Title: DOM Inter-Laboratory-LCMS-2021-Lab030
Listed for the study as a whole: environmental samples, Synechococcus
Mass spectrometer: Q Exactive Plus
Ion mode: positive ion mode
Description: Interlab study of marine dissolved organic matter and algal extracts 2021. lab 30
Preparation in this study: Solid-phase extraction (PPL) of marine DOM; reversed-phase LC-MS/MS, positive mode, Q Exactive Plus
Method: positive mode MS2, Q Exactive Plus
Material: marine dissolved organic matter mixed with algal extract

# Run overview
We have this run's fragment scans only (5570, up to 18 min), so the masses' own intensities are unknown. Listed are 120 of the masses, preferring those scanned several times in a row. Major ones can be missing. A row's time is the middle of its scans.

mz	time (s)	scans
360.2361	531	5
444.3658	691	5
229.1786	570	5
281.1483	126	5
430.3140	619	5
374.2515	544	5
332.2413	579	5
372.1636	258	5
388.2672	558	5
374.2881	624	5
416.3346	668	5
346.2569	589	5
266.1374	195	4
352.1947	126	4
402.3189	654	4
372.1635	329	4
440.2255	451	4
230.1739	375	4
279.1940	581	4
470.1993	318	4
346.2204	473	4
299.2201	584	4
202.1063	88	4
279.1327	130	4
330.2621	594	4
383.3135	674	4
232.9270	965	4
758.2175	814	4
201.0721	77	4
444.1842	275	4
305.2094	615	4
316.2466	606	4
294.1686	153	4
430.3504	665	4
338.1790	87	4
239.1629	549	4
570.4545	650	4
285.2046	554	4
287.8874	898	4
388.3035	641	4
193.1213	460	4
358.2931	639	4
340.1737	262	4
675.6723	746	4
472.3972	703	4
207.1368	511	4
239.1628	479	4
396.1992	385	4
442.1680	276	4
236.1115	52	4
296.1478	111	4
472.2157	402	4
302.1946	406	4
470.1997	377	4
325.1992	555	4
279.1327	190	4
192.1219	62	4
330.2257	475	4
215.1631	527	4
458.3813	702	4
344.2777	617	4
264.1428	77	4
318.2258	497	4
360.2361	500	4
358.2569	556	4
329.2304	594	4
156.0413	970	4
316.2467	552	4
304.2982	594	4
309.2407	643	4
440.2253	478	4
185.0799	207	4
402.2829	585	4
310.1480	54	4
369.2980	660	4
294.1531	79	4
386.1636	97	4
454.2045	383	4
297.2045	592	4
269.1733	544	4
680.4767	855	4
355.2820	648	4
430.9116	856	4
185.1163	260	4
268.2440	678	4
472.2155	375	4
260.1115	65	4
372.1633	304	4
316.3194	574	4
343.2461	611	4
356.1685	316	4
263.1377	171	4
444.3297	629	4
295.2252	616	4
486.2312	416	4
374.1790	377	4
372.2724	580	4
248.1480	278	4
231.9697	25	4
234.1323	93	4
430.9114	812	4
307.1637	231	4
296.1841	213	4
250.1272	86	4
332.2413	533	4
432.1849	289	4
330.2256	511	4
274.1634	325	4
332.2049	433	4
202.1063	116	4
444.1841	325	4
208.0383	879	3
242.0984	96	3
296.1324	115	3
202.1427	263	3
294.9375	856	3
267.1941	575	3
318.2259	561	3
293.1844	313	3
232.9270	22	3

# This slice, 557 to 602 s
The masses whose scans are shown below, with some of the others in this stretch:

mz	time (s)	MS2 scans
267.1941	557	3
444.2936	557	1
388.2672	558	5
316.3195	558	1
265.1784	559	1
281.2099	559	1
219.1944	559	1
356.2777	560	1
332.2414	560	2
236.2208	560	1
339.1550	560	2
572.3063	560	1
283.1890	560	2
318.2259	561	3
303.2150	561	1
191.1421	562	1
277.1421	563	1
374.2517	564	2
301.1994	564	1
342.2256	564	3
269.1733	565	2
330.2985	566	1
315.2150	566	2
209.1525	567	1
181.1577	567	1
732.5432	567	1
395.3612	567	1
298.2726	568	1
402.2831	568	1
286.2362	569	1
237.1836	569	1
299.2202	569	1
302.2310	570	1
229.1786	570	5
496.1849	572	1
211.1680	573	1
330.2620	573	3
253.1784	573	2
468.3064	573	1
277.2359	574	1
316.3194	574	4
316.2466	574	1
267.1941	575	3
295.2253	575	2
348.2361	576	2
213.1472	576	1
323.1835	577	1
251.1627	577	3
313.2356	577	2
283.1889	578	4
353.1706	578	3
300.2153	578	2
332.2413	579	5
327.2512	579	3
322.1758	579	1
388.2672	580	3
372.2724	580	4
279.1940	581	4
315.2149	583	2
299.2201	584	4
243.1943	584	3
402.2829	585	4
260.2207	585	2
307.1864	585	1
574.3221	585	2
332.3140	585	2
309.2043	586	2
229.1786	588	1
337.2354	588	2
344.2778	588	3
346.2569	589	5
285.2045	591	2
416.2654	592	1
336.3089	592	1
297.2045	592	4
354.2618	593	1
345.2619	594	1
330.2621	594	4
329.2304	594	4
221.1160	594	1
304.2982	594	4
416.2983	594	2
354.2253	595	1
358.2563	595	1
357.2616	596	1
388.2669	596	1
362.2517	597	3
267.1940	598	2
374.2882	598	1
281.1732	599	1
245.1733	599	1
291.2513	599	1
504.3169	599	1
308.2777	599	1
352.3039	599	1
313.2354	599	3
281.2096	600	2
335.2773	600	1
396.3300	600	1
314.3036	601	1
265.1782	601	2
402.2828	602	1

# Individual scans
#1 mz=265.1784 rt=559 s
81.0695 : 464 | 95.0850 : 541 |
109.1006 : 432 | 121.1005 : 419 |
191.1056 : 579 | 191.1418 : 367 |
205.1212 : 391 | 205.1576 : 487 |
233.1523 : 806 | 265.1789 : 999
Fragments: 233.1523 C15H21O2+, 191.1056 C12H15O2+. The ion is C16H25O3+. Confidence 1.00.

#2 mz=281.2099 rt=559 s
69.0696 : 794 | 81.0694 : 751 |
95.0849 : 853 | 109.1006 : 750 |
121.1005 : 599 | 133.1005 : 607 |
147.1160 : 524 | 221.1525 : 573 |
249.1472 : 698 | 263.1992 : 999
The ion is C17H29O3+. Confidence 1.00.

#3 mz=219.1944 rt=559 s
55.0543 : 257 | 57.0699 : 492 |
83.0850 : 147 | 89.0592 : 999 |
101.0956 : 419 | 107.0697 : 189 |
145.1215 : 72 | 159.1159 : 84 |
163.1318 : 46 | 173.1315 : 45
Assigned ions: 107.0697 C4H11O3+, 101.0956 C6H13O+, 57.0699 C4H9+, 55.0543 C4H7+. The ion is C12H27O3+. Confidence 1.00. Likely class: Organooxygen compounds.

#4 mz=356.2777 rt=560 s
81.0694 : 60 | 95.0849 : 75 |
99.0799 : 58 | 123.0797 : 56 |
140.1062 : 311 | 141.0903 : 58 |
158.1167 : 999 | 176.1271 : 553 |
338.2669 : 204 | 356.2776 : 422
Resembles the [M+H]+ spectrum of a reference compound (CC(C)CC1NC(=O)CCCCCCCC(C)OC(=O)CC1O, m/z 328.2482); the precursor differs by +C2H4. 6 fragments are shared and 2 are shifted. So [M+H]+ of C20H37NO4. The link is tentative.

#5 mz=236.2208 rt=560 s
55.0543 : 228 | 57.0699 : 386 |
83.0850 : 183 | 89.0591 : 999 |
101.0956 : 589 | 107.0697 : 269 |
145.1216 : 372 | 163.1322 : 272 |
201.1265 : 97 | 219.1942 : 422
Likely 1-[2-(2-butoxyethoxy)ethoxy]butane, CCCCOCCOCCOCCCC (C12H26O3, [M+NH4]+). Confidence 0.74. Likely class: Organooxygen compounds.
Ranked candidates for C12H26O3 [M+NH4]+: 1-[2-(2-butoxyethoxy)ethoxy]butane, CCCCOCCOCCOCCCC, p=74%; not listed, p=26%

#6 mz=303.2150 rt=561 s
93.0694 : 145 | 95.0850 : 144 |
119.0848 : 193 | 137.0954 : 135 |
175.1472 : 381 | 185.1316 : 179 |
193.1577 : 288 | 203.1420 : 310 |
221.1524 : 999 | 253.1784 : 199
C16H31O5+; most likely C16H30O5 as [M+H]+. No structure assigned. Confidence 1.00.

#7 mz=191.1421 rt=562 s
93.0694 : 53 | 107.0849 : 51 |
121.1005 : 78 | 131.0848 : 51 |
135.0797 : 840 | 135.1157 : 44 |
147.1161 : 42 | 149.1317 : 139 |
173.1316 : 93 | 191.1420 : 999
Peaks explained: 173.1316 C13H17+, 149.1317 C11H17+, 135.0797 C9H11O+, 131.0848 C10H11+, 121.1005 C9H13+, 93.0694 C7H9+. The ion is C13H19O+. Confidence 1.00.

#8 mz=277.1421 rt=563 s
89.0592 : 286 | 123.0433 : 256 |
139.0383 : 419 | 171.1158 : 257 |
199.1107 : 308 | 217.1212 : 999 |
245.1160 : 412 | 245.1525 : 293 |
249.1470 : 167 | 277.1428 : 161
The ion is C16H21O4+. Confidence 1.00.

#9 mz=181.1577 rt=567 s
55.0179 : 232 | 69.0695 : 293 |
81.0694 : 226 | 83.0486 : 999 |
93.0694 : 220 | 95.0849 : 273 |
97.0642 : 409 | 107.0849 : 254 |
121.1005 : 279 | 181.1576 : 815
The ion is C12H21O+. Confidence 1.00.

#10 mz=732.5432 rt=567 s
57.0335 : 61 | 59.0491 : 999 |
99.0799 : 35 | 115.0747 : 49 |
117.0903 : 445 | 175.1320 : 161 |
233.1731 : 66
[M+NH4]+ of C36H74O13: PPG (12), CC(O)COC(C)COC(C)COC(C)COC(C)COC(C)COC(C)COC(C)COC(C)COC(C)COC(C)COC(C)CO. Confidence 0.95. Likely class: Organooxygen compounds.
Ranked candidates for C36H74O13 [M+NH4]+: PPG (12), CC(O)COC(C)COC(C)COC(C)COC(C)COC(C)COC(C)COC(C)COC(C)COC(C)COC(C)COC(C)CO, p=95%; not listed, p=5%

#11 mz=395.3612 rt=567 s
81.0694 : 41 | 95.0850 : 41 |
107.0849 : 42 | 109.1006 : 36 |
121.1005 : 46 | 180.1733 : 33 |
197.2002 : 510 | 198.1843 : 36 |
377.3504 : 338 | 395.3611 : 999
Fragments: 377.3504 C24H45N2O+, 197.2002 C12H25N2+, 121.1005 C9H13+, 107.0849 C8H11+, 95.0850 C7H11+, 81.0694 C6H9+. Tentative composition C24H47N2O2+. Confidence 0.87.

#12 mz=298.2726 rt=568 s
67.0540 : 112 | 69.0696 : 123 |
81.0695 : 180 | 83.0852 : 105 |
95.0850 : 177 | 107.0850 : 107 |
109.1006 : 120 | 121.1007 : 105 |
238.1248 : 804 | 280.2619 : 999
The ion is C18H36NO2+. Confidence 1.00.

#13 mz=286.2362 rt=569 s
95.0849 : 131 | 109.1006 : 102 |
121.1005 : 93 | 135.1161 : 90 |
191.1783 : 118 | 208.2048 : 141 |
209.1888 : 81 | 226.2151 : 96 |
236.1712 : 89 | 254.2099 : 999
C16H32NO3+; most likely C16H31NO3 as [M+H]+. No structure assigned. Confidence 0.98.

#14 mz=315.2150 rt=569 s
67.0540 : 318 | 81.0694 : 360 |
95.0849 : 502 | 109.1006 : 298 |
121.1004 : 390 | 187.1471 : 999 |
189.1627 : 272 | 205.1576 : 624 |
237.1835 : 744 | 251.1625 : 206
C17H31O5+; most likely C17H30O5 as [M+H]+. No structure assigned. Confidence 0.99.

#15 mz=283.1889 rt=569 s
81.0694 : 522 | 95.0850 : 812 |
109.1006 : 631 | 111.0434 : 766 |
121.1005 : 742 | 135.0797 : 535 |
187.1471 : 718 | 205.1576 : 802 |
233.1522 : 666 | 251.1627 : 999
The ion is C16H27O4+. Confidence 0.99.

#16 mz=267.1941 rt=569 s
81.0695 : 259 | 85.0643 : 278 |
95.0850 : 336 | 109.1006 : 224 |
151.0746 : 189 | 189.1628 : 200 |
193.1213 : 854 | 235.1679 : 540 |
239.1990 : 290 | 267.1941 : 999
The ion is C16H27O3+. Confidence 1.00.

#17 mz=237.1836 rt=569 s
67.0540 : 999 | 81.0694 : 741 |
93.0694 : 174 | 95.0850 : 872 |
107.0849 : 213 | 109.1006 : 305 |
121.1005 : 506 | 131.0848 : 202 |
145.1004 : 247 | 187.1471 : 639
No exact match. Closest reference: FA 18:3 methyl ester ([M+H]+ 293.2475), shifted by -56.0626 (-C4H8). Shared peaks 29, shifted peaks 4. So [M+H]+ of C15H24O2. Likely change: C4H8 fewer (shorter chain). Treat the relationship as a lead only.

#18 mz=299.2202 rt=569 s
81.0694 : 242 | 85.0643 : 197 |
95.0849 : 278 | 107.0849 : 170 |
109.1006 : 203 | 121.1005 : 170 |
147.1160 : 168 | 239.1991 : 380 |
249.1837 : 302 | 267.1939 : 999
Fragment formulas: 267.1939 C16H27O3+, 249.1837 C16H25O2+, 239.1991 C15H27O2+. The ion is C17H31O4+. Confidence 1.00.

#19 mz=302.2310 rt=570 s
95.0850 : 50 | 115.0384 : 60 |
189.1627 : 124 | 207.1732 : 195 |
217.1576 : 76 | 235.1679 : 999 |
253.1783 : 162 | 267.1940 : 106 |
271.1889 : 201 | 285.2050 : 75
The ion is C16H32NO4+. Confidence 1.00.

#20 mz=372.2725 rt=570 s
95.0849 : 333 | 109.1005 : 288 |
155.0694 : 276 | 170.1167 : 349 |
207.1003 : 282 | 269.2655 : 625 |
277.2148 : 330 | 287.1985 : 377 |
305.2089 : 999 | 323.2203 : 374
Assigned product ions: 323.2203 C19H31O4+, 305.2089 C19H29O3+, 287.1985 C19H27O2+, 170.1167 C9H16NO2+. The ion is C20H38NO5+. Confidence 1.00.

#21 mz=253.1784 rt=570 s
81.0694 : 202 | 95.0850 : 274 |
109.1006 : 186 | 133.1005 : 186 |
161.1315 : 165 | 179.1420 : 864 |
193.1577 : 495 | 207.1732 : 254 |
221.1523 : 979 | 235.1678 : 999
Assigned ions: 235.1678 C15H23O2+, 221.1523 C14H21O2+. The ion is C15H25O3+. Confidence 1.00.

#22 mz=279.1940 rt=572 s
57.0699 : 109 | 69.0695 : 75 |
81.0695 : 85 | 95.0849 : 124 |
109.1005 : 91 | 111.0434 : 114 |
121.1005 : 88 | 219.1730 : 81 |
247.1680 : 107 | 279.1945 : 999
Fragment formulas: 111.0434 C6H7O2+, 95.0849 C7H11+, 57.0699 C4H9+. The ion is C17H27O3+. Confidence 1.00.

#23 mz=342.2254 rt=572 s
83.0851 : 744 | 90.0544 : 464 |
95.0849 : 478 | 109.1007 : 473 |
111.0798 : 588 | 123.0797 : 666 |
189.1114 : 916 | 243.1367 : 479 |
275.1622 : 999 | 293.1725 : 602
The ion is C18H32NO5+. Confidence 0.98.

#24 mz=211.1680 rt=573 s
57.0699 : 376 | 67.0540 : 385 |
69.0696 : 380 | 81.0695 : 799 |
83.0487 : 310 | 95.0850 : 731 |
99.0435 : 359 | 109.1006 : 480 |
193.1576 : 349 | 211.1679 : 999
The ion is C13H23O2+. Confidence 1.00.

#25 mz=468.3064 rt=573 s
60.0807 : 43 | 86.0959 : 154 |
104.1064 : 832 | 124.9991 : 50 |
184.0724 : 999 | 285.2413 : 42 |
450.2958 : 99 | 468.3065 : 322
Fragments: 450.2958 C22H45NO6P+, 184.0724 C5H15NO4P+, 104.1064 C5H14NO+, 86.0959 C5H12N+. Fragments are those of a lysophosphatidylcholine. Mass fits LPC 14:0, C22H46NO7P, as [M+H]+.

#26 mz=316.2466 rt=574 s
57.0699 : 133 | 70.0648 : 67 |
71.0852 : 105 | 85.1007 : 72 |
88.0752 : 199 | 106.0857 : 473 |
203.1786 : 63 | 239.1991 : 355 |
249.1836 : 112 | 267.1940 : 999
Fragments: 267.1940 C16H27O3+, 249.1836 C16H25O2+, 239.1991 C15H27O2+, 85.1007 C6H13+, 71.0852 C5H11+, 57.0699 C4H9+. The ion is C17H34NO4+. Confidence 1.00.

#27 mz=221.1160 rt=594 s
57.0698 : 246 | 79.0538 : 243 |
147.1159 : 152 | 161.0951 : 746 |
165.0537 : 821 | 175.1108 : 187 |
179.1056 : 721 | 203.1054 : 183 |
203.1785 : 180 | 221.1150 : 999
Assigned ions: 179.1056 C11H15O2+, 165.0537 C9H9O3+, 161.0951 C11H13O+. The ion is C13H17O3+. Confidence 1.00.

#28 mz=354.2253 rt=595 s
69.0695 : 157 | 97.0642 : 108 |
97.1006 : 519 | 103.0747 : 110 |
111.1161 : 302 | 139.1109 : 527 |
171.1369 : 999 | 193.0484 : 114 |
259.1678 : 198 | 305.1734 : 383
C19H32NO5+; most likely C19H28O5 as [M+NH4]+. No structure assigned. Confidence 0.94.

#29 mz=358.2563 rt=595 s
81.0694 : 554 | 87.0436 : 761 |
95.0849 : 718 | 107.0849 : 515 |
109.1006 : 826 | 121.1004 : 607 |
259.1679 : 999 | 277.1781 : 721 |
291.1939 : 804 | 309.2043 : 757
Peaks explained: 259.1679 C17H23O2+, 109.1006 C8H13+. The ion is C19H36NO5+. Confidence 1.00.

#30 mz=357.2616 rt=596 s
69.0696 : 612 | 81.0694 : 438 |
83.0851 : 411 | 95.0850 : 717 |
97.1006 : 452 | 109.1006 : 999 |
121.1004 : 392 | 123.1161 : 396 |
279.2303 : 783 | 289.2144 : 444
C20H37O5+; most likely C20H36O5 as [M+H]+. No structure assigned. Confidence 0.95.

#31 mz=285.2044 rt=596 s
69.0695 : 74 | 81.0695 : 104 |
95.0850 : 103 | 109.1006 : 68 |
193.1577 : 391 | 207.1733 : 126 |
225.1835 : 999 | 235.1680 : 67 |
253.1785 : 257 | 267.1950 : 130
Fragment formulas: 253.1785 C15H25O3+, 225.1835 C14H25O2+, 207.1733 C14H23O+, 193.1577 C13H21O+, 95.0850 C7H11+, 81.0695 C6H9+. The ion is C16H29O4+. Confidence 1.00.

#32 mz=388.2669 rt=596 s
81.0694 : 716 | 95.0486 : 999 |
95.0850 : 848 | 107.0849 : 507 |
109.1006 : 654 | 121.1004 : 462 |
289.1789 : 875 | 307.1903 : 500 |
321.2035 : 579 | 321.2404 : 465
Assigned product ions: 321.2035 C19H29O4+, 289.1789 C18H25O3+, 109.1006 C8H13+, 95.0850 C7H11+, 95.0486 C6H7O+, 81.0694 C6H9+. C20H38NO6+; most likely C20H34O6 as [M+NH4]+. No structure assigned. Confidence 0.95.

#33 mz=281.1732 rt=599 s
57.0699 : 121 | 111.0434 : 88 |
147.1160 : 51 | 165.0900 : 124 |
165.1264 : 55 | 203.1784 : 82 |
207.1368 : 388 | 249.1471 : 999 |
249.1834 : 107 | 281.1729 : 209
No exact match. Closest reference: Methyl jasmonate, CCC=CCC1C(=O)CCC1CC(=O)OC ([M+H]+ 225.1485), shifted by +56.0262 (+C3H4O). (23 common, 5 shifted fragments) Formula C16H24O4, [M+H]+. Treat the relationship as a lead only.

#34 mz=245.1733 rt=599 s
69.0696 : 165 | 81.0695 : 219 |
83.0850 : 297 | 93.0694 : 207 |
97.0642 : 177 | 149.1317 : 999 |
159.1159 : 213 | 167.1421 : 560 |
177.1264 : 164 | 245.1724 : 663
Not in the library, but it fragments like Dodecanedioic acid (O=C(O)CCCCCCCCCCC(=O)O) offset by +14.0157 = +CH2. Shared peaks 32, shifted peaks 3. Formula C13H24O4, [M+H]+. Suggests one more CH2 (methylated form or homolog).

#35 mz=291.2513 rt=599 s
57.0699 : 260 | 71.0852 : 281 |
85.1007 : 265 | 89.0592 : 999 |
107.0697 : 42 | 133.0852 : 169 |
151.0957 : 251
Peaks explained: 85.1007 C6H13+, 71.0852 C5H11+. Tentatively 2-[2-(2-decoxyethoxy)ethoxy]ethanol, CCCCCCCCCCOCCOCCOCCO or a related isomer (C16H34O4, [M+H]+). Confidence 0.53. Likely class: Organooxygen compounds.

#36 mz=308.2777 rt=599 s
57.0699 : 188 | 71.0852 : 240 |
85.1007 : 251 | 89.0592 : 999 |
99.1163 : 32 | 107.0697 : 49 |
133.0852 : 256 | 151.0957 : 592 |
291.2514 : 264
Appears at about the same time as scan 35, and the two masses fit one molecule, C16H34O4, as [M+H]+ there and [M+NH4]+ here. That would make the ion C16H38NO4+.
Ranked candidates for C16H34O4 [M+NH4]+: 2-[2-(2-decoxyethoxy)ethoxy]ethanol, CCCCCCCCCCOCCOCCOCCO, p=49%; 2-[2-[2-(8-methylnonoxy)ethoxy]ethoxy]ethanol, CC(C)CCCCCCCOCCOCCOCCO, p=14%; 2-[2-[2-(3-methylnonoxy)ethoxy]ethoxy]ethanol, CCCCCCC(C)CCOCCOCCOCCO, p=6%; 2-[2-[2-(7-methylnonoxy)ethoxy]ethoxy]ethanol, CCC(C)CCCCCCOCCOCCOCCO, p=4%; not listed, p=27%

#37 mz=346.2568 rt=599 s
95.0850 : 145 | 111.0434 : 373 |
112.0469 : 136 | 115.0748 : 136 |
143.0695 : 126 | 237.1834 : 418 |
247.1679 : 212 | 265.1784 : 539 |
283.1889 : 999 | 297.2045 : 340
C18H36NO5+; most likely C18H32O5 as [M+NH4]+. No structure assigned. Confidence 0.94.

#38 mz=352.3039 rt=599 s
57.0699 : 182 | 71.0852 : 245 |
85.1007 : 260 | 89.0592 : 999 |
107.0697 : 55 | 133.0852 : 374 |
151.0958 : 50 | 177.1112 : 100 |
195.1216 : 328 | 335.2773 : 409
Fragments: 335.2773 C18H39O5+, 195.1216 C8H19O5+. C18H42NO5+; most likely C18H38O5 as [M+NH4]+. No structure assigned. Confidence 0.97. Likely class: Organooxygen compounds.
Ranked candidates for C18H38O5 [M+NH4]+: 2-[2-[2-(2-decoxyethoxy)ethoxy]ethoxy]ethanol, CCCCCCCCCCOCCOCCOCCOCCO, p=37%; 2-[2-[2-[2-(8-methylnonoxy)ethoxy]ethoxy]ethoxy]ethanol, CC(C)CCCCCCCOCCOCCOCCOCCO, p=5%; not listed, p=58%

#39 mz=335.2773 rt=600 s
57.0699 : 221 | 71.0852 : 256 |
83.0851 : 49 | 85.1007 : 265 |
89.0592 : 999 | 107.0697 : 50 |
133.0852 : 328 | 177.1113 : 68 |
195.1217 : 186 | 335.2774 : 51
Appears at about the same time as scan 38, and together they fit one molecule, C18H38O5, as [M+NH4]+ there and [M+H]+ here. The ion is then C18H39O5+.

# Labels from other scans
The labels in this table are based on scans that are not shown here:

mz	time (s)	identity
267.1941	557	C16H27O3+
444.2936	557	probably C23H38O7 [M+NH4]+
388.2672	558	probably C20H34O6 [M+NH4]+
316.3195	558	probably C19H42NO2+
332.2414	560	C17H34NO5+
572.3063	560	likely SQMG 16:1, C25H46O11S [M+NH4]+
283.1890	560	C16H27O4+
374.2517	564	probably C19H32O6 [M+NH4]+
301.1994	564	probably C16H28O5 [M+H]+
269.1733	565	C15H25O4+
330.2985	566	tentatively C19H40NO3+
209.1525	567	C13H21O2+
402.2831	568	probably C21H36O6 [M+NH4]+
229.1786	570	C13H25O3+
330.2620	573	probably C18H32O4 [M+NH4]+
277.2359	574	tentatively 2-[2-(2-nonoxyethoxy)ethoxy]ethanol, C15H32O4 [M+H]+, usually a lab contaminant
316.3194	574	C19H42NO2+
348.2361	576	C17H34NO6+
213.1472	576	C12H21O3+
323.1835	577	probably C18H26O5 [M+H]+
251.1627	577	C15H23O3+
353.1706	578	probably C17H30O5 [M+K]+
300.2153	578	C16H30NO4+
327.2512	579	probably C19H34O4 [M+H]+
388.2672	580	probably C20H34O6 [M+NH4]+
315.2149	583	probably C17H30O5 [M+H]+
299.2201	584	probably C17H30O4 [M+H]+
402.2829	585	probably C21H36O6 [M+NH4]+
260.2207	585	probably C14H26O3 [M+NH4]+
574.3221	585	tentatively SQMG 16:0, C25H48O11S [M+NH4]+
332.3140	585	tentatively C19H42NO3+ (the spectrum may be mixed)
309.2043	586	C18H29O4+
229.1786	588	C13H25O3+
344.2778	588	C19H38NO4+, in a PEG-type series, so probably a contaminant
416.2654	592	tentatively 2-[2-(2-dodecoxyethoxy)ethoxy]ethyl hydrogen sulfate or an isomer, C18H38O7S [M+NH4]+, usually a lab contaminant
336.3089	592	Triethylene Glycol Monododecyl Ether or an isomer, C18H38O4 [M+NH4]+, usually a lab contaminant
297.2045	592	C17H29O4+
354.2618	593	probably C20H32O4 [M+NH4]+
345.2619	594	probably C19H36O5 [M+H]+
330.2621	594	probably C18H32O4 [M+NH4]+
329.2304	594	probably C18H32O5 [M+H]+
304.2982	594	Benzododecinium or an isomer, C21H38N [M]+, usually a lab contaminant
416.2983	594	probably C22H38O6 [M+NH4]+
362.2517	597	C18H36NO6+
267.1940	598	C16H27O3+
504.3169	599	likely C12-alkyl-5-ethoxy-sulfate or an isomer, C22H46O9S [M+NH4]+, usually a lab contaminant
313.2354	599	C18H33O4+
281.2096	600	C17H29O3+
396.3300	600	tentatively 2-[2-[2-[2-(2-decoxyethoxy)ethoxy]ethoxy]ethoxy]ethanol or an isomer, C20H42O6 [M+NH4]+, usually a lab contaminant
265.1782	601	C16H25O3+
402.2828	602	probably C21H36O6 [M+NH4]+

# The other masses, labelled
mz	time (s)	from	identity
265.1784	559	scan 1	C16H25O3+
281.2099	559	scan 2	C17H29O3+
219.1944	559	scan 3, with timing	probably [M+H]+ of the molecule that gives 236.2208 (likely 1-[2-(2-butoxyethoxy)ethoxy]butane), usually a lab contaminant
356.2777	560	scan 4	probably C20H37NO4 [M+H]+
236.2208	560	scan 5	likely 1-[2-(2-butoxyethoxy)ethoxy]butane, C12H26O3 [M+NH4]+, usually a lab contaminant
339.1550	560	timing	probably [M+K]+ of the molecule that gives 301.1994 (C16H28O5)
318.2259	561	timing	probably [M+NH4]+ of the molecule that gives 301.1994 (C16H28O5)
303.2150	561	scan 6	probably C16H30O5 [M+H]+
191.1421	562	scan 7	C13H19O+
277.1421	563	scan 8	C16H21O4+
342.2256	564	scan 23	C18H32NO5+
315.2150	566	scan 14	probably C17H30O5 [M+H]+
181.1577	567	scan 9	C12H21O+
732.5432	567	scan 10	PPG (12), C36H74O13 [M+NH4]+, usually a lab contaminant
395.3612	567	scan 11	tentatively C24H47N2O2+
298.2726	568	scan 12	C18H36NO2+
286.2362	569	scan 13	probably C16H31NO3 [M+H]+
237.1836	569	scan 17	probably C15H24O2 [M+H]+
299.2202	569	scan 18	C17H31O4+
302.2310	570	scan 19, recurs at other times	C16H32NO4+ (perhaps background, or a peak's tail)
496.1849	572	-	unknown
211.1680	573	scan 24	C13H23O2+
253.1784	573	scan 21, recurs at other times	C15H25O3+ (perhaps background, or a peak's tail)
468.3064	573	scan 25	LPC 14:0, C22H46NO7P [M+H]+
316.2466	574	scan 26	C17H34NO4+
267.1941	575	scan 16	C16H27O3+
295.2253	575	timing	probably [M+H-H2O]+ of the molecule that gives 330.2620 (C18H32O4)
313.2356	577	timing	probably [M+H]+ of the molecule that gives 330.2620 (C18H32O4)
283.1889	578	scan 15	C16H27O4+
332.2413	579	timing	probably [M+NH4]+ of the molecule that gives 315.2149 (C17H30O5)
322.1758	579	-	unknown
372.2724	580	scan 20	C20H38NO5+
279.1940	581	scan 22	C17H27O3+
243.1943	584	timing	probably [M+H]+ of the molecule that gives 260.2207 (C14H26O3)
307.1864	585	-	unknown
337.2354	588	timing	probably [M+H]+ of the molecule that gives 354.2618 (C20H32O4)
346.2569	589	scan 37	probably C18H32O5 [M+NH4]+
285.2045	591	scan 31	C16H29O4+
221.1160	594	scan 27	C13H17O3+
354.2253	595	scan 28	probably C19H28O5 [M+NH4]+
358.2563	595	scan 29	C19H36NO5+
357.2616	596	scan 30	probably C20H36O5 [M+H]+
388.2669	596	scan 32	probably C20H34O6 [M+NH4]+
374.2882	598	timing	probably [M+NH4]+ of the molecule that gives 357.2616 (C20H36O5)
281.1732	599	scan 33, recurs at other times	probably C16H24O4 [M+H]+ (perhaps background, or a peak's tail)
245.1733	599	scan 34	probably C13H24O4 [M+H]+
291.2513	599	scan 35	tentatively 2-[2-(2-decoxyethoxy)ethoxy]ethanol or an isomer, C16H34O4 [M+H]+, usually a lab contaminant
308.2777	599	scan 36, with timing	probably [M+NH4]+ of the molecule that gives 291.2513 (tentatively 2-[2-(2-decoxyethoxy)ethoxy]ethanol or an isomer), usually a lab contaminant
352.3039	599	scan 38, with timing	probably [M+NH4]+ of the molecule that gives 335.2773 (C18H38O5)
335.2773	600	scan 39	probably C18H38O5 [M+H]+
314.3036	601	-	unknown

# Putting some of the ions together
- At 560 s, 2 masses probably come from one molecule, likely 1-[2-(2-butoxyethoxy)ethoxy]butane (C12H26O3), usually a lab contaminant: 236.2208 [M+NH4]+ and 219.1944 [M+H]+.
- At 564 s, 3 masses probably come from one molecule, C16H28O5: 301.1994 [M+H]+, 318.2259 [M+NH4]+ and 339.1550 [M+K]+.
- At 573 s, 3 masses probably come from one molecule, C18H32O4: 330.2620 [M+NH4]+, 313.2356 [M+H]+ and 295.2253 [M+H-H2O]+.
- At 583 s, 2 masses probably come from one molecule, C17H30O5: 315.2149 [M+H]+ and 332.2413 [M+NH4]+.
- At 585 s, 2 masses probably come from one molecule, C14H26O3: 260.2207 [M+NH4]+ and 243.1943 [M+H]+.
- At 593 s, 2 masses probably come from one molecule, C20H32O4: 354.2618 [M+NH4]+ and 337.2354 [M+H]+.
- At 596 s, 2 masses probably come from one molecule, C20H36O5: 357.2616 [M+H]+ and 374.2882 [M+NH4]+.
- At 599 s, 2 masses probably come from one molecule, tentatively 2-[2-(2-decoxyethoxy)ethoxy]ethanol or an isomer (C16H34O4), usually a lab contaminant: 291.2513 [M+H]+ and 308.2777 [M+NH4]+.
- At 600 s, 2 masses probably come from one molecule, C18H38O5: 335.2773 [M+H]+ and 352.3039 [M+NH4]+.